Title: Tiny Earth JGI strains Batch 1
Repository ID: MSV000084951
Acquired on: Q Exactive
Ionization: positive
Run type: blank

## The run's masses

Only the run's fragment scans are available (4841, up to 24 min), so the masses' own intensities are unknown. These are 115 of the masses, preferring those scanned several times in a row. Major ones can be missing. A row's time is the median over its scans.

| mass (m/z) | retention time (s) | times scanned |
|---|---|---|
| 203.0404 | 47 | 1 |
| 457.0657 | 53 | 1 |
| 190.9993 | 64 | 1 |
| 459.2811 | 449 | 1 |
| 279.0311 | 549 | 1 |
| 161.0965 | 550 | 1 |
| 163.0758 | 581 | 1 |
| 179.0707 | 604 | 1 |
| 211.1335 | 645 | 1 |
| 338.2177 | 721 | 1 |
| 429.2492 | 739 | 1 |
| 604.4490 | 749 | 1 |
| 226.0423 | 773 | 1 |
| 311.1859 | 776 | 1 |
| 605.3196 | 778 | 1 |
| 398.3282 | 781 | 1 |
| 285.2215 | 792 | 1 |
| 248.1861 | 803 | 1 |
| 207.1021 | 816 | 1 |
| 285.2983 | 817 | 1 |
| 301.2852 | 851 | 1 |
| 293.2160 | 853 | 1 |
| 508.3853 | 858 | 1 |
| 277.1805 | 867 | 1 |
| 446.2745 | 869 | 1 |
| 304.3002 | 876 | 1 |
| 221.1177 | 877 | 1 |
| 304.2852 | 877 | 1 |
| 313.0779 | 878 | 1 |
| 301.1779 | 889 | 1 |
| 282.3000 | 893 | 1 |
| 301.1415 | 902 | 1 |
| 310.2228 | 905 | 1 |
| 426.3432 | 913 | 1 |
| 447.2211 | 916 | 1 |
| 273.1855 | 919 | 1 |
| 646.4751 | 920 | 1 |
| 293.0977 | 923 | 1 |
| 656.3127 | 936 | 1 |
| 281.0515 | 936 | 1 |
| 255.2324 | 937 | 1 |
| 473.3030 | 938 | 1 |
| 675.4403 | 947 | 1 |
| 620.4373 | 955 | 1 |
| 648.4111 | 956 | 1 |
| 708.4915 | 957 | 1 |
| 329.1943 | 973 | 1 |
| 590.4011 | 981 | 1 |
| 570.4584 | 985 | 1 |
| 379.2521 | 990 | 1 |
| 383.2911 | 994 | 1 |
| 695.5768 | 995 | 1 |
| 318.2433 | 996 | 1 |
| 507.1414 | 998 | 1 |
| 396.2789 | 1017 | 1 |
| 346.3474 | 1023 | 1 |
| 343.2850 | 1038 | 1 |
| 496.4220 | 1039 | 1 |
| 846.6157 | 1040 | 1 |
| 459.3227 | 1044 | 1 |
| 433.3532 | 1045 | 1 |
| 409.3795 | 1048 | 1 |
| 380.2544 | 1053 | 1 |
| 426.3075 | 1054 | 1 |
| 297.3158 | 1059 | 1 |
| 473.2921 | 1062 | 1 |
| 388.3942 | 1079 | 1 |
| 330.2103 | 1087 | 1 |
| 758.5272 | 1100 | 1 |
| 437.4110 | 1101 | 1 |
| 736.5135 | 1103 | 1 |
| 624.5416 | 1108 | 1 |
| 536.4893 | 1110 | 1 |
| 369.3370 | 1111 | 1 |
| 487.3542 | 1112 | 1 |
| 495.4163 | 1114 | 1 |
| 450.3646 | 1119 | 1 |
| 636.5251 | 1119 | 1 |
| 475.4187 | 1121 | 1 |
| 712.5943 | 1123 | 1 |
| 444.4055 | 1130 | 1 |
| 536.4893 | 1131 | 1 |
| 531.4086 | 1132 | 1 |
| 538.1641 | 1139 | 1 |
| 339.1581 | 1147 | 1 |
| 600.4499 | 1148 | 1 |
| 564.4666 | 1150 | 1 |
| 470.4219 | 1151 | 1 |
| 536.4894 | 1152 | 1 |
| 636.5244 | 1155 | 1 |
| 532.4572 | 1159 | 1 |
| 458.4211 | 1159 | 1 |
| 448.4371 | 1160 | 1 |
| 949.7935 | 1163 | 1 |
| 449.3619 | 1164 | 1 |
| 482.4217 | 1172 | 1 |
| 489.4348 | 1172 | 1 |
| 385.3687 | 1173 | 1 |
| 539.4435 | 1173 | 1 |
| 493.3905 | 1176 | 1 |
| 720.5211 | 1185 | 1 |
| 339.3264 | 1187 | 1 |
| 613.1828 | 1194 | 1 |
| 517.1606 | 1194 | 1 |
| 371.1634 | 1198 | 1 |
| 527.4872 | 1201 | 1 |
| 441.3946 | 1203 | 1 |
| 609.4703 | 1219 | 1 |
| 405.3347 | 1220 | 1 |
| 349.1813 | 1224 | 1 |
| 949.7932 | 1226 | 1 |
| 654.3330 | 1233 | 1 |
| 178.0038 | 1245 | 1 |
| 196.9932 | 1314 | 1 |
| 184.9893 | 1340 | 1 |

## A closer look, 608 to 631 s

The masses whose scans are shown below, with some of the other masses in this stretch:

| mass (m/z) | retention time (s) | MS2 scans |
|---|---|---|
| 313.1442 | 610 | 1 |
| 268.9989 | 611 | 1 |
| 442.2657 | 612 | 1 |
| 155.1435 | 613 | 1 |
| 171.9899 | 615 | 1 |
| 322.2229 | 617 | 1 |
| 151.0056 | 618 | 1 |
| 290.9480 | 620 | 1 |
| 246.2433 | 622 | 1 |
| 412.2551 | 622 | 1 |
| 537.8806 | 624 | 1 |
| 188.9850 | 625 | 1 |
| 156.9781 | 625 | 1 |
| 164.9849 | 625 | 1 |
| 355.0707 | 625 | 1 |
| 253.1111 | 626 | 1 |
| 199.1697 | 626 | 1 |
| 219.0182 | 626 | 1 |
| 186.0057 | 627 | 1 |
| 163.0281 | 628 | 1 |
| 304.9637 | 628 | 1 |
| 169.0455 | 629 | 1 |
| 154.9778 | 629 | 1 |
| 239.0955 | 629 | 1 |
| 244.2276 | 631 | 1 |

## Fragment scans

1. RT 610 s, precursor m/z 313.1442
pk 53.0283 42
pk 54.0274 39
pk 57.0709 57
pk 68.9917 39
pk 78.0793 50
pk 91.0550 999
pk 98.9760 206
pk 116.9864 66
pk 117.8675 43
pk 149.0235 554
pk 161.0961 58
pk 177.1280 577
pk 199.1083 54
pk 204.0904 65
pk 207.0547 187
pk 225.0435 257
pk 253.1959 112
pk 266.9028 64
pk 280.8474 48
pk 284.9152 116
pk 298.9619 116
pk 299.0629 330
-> Benzyl butyl phthalate, CCCCOC(=O)c1ccccc1C(=O)OCc1ccccc1 or a close isomer (C19H20O4, [M+H]+). Class: Benzene and substituted derivatives.
Fragment ions:
- 177.1280: C12H17O+
- 161.0961: C11H13O+
- 149.0235: C8H5O3+
- 91.0550: C7H7+
- 57.0709: C4H9+
Ranked candidates for C19H20O4 [M+H]+:
- 41% Benzyl butyl phthalate, CCCCOC(=O)c1ccccc1C(=O)OCc1ccccc1
- 59% other

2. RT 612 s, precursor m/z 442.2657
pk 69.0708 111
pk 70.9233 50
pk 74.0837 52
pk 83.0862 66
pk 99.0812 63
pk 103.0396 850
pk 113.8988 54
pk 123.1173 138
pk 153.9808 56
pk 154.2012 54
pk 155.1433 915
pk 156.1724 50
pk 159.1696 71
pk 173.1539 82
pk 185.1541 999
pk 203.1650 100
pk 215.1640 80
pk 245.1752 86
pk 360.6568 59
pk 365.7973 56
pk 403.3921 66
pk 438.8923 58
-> Likely formula C19H36O10 ([M+NH4]+, ion C19H40NO10+).
Fragment ions:
- 245.1752: C13H25O4+
- 203.1650: C11H23O3+
- 185.1541: C11H21O2+
- 173.1539: C10H21O2+
- 155.1433: C10H19O+
- 123.1173: C9H15+
- 103.0396: C4H7O3+
- 99.0812: C6H11O+
- 83.0862: C6H11+
- 69.0708: C5H9+

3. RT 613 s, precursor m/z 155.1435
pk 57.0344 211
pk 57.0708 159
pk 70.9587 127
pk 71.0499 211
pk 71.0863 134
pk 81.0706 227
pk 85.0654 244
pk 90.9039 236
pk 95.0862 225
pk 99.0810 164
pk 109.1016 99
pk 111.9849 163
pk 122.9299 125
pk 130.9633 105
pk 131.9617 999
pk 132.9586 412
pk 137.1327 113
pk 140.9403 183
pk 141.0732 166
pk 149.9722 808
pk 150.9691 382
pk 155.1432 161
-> Likely formula C10H18O ([M+H]+, ion C10H19O+). Some main peaks are unassigned, so the spectrum may be mixed.

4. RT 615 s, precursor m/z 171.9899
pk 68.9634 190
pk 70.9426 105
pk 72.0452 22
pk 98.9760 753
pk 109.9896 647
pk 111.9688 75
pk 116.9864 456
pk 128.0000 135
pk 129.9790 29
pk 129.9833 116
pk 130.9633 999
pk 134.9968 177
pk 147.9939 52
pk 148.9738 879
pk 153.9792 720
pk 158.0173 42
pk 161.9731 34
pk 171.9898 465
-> Likely inorganic or metal-containing ion.

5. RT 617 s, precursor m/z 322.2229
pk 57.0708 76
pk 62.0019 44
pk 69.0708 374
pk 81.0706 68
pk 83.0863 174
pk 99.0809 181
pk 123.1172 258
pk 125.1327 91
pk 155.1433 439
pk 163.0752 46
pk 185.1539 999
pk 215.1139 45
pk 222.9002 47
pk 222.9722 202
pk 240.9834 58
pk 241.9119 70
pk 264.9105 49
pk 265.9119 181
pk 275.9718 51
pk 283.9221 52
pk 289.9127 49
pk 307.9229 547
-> Likely formula C15H28O6 ([M+NH4]+, ion C15H32NO6+).
Fragment ions:
- 185.1539: C11H21O2+
- 163.0752: C10H11O2+
- 155.1433: C10H19O+
- 125.1327: C9H17+
- 123.1172: C9H15+
- 99.0809: C6H11O+
- 83.0863: C6H11+
- 81.0706: C6H9+
- 69.0708: C5H9+
- 57.0708: C4H9+
Ranked candidates for C15H28O6 [M+NH4]+:
- 14% 9-(acetyloxymethoxy)nonoxymethyl acetate, CC(=O)OCOCCCCCCCCCOCOC(C)=O
- 86% other

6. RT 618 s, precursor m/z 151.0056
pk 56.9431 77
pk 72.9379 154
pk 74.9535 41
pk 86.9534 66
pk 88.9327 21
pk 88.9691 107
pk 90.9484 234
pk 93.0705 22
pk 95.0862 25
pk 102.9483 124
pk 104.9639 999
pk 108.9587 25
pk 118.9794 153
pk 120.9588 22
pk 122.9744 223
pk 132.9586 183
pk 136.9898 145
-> Likely inorganic or metal-containing ion.

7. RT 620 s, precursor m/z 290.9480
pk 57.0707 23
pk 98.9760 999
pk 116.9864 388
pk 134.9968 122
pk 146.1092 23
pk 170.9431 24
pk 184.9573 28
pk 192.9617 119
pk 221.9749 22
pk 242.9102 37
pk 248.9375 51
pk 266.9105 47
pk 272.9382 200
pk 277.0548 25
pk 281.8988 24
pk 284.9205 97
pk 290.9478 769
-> Likely inorganic or metal-containing ion.

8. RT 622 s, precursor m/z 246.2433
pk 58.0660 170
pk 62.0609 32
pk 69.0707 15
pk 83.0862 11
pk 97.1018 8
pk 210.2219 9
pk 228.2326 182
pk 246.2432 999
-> Likely formula C14H31NO2 ([M+H]+, ion C14H32NO2+).
Fragment ions:
- 246.2432: C14H32NO2+ precursor
- 228.2326: C14H30NO+ (H2O lost)
- 210.2219: C14H28N+ (2 H2O lost)
- 97.1018: C7H13+
- 83.0862: C6H11+
- 69.0707: C5H9+
- 62.0609: C2H8NO+
- 58.0660: C3H8N+
Ranked candidates for C14H31NO2 [M+H]+:
- 21% 2-hydroxy-N,N-dimethyldodecan-1-amine oxide, CCCCCCCCCCC(O)C[N+](C)(C)[O-]
- 79% other

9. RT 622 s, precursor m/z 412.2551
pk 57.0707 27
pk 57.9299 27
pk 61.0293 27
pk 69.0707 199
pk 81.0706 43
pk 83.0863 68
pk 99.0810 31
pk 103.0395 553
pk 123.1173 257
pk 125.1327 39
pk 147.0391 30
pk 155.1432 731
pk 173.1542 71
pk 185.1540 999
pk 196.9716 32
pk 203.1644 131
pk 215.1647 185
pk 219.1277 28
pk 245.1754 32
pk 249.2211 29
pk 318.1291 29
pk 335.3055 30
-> Likely formula C18H34O9 ([M+NH4]+, ion C18H38NO9+).
Fragment ions:
- 215.1647: C12H23O3+
- 203.1644: C11H23O3+
- 185.1540: C11H21O2+
- 173.1542: C10H21O2+
- 155.1432: C10H19O+
- 123.1173: C9H15+
- 103.0395: C4H7O3+
- 83.0863: C6H11+
- 81.0706: C6H9+
- 69.0707: C5H9+

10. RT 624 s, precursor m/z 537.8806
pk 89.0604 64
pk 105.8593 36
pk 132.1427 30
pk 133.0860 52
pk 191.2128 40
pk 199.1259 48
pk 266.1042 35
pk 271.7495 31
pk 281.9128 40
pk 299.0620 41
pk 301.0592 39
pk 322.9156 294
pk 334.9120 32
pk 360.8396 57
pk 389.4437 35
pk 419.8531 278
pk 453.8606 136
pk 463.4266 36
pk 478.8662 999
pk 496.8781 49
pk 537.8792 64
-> Likely inorganic or metal-containing ion.

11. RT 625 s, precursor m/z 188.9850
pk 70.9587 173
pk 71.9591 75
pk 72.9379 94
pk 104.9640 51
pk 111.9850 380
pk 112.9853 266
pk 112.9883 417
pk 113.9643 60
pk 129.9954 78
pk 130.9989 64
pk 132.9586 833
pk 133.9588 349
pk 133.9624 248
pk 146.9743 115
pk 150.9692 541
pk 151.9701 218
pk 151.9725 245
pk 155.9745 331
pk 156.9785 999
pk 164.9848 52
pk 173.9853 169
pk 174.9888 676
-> Likely inorganic or metal-containing ion.

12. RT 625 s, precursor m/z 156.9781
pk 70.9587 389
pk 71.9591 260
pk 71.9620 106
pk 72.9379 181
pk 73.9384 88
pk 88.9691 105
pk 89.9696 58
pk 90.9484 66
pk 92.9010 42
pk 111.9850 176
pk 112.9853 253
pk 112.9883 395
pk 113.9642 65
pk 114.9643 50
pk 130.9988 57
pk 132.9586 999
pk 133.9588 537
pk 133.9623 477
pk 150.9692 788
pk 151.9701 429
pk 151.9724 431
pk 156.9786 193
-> Likely inorganic or metal-containing ion.

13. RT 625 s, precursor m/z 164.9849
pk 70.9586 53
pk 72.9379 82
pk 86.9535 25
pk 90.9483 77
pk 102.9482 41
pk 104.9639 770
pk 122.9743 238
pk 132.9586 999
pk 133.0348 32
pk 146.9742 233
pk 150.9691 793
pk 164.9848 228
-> Likely inorganic or metal-containing ion.

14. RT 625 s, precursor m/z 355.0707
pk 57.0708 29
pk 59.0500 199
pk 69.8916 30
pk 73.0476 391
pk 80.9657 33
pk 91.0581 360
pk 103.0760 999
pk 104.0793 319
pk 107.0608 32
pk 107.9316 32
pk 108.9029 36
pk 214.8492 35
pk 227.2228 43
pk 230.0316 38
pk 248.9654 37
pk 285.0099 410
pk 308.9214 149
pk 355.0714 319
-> Low-mass fragments fit 103.0760 C5H11O2+, 59.0500 C3H7O+. No formula scored well. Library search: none.

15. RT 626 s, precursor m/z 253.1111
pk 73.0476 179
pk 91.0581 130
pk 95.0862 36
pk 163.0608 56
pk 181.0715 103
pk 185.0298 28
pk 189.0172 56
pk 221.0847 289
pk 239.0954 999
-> Precursor loses CH4O to 221.0847, C6H10O5 to 91.0581, C6H12O6 to 73.0476. Low-mass fragments fit 163.0608 C6H11O5+. Tentative formulas, best first: C10H21O5S+ 0.39. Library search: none.

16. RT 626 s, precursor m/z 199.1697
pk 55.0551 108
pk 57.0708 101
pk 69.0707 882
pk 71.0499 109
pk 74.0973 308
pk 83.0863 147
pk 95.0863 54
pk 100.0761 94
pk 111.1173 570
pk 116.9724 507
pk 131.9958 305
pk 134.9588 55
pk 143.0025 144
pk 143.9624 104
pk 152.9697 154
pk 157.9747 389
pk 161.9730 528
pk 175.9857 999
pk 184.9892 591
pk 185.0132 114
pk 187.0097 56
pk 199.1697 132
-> The ion is C12H23O2+. Some main peaks are unassigned, so the spectrum may be mixed.

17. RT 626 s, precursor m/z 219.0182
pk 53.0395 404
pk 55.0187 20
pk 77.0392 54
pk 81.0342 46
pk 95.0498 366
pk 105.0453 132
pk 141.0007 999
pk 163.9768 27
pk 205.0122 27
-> Low-mass fragments fit 105.0453 C6H5N2+. No formula scored well. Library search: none.

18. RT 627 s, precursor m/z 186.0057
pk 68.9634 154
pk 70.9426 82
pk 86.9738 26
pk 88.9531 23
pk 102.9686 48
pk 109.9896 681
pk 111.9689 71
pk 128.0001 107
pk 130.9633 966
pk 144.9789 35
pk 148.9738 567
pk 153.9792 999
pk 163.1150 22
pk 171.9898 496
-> Likely inorganic or metal-containing ion.

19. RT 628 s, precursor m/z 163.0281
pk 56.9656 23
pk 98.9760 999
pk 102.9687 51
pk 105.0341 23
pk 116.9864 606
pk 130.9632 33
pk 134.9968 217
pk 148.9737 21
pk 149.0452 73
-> Likely inorganic or metal-containing ion.

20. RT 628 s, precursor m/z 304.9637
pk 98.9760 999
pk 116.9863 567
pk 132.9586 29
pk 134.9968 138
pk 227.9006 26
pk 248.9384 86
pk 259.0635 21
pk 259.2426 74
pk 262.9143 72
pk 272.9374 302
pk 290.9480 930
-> Likely inorganic or metal-containing ion.

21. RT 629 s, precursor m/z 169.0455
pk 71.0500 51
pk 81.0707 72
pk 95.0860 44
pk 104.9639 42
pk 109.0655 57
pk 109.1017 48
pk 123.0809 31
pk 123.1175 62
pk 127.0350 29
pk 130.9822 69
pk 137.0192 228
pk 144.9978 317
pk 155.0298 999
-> Precursor loses CH4O to 137.0192. Low-mass fragments fit 109.0655 C7H9O+, 81.0707 C6H9+. No formula scored well. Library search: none.

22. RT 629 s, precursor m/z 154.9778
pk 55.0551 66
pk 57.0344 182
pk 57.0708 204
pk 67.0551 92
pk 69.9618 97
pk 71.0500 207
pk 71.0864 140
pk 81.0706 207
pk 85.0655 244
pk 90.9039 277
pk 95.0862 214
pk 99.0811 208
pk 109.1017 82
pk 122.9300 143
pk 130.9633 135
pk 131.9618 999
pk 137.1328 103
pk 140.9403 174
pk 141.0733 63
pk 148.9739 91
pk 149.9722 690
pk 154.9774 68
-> No formula scored well. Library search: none.

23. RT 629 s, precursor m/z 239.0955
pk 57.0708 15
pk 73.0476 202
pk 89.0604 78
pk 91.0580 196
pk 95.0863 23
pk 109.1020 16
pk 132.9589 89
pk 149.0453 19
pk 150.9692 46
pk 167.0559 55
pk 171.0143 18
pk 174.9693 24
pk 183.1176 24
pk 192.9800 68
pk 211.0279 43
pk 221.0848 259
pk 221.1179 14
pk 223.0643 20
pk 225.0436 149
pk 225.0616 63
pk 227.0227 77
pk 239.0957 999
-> Likely siloxane background ion.

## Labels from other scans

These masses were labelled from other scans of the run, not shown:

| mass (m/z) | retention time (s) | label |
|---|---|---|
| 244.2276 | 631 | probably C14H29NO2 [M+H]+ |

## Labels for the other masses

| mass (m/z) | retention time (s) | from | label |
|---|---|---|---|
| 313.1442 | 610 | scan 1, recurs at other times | Benzyl butyl phthalate or an isomer, C19H20O4 [M+H]+, usually a lab contaminant (perhaps background, or a peak's tail) |
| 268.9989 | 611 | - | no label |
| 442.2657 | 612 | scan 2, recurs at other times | probably C19H36O10 [M+NH4]+ (perhaps background, or a peak's tail) |
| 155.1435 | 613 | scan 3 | probably C10H18O [M+H]+ (the spectrum may be mixed) |
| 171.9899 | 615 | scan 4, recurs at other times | probably an inorganic or metal-containing ion (perhaps background, or a peak's tail) |
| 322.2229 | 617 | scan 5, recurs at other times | probably C15H28O6 [M+NH4]+ (perhaps background, or a peak's tail) |
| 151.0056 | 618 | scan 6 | probably an inorganic or metal-containing ion |
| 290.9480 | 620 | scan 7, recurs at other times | probably an inorganic or metal-containing ion (perhaps background, or a peak's tail) |
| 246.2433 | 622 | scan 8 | probably C14H31NO2 [M+H]+ |
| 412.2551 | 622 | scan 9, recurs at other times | probably C18H34O9 [M+NH4]+ (perhaps background, or a peak's tail) |
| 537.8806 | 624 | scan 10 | probably an inorganic or metal-containing ion |
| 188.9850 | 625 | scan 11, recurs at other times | probably an inorganic or metal-containing ion (perhaps background, or a peak's tail) |
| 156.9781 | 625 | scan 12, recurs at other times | probably an inorganic or metal-containing ion (perhaps background, or a peak's tail) |
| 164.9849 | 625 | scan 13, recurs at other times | probably an inorganic or metal-containing ion (perhaps background, or a peak's tail) |
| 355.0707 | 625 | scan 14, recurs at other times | no label (perhaps background, or a peak's tail) |
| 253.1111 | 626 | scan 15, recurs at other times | no label (perhaps background, or a peak's tail) |
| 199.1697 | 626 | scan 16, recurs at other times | probably C12H23O2+ (the spectrum may be mixed) (perhaps background, or a peak's tail) |
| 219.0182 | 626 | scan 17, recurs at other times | no label (perhaps background, or a peak's tail) |
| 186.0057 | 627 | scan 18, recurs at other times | probably an inorganic or metal-containing ion (perhaps background, or a peak's tail) |
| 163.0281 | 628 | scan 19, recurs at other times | probably an inorganic or metal-containing ion (perhaps background, or a peak's tail) |
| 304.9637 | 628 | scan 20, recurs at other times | probably an inorganic or metal-containing ion (perhaps background, or a peak's tail) |
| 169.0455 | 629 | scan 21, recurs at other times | no label (perhaps background, or a peak's tail) |
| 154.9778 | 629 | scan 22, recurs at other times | no label (perhaps background, or a peak's tail) |
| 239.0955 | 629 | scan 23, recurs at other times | probably a siloxane background ion (perhaps background, or a peak's tail) |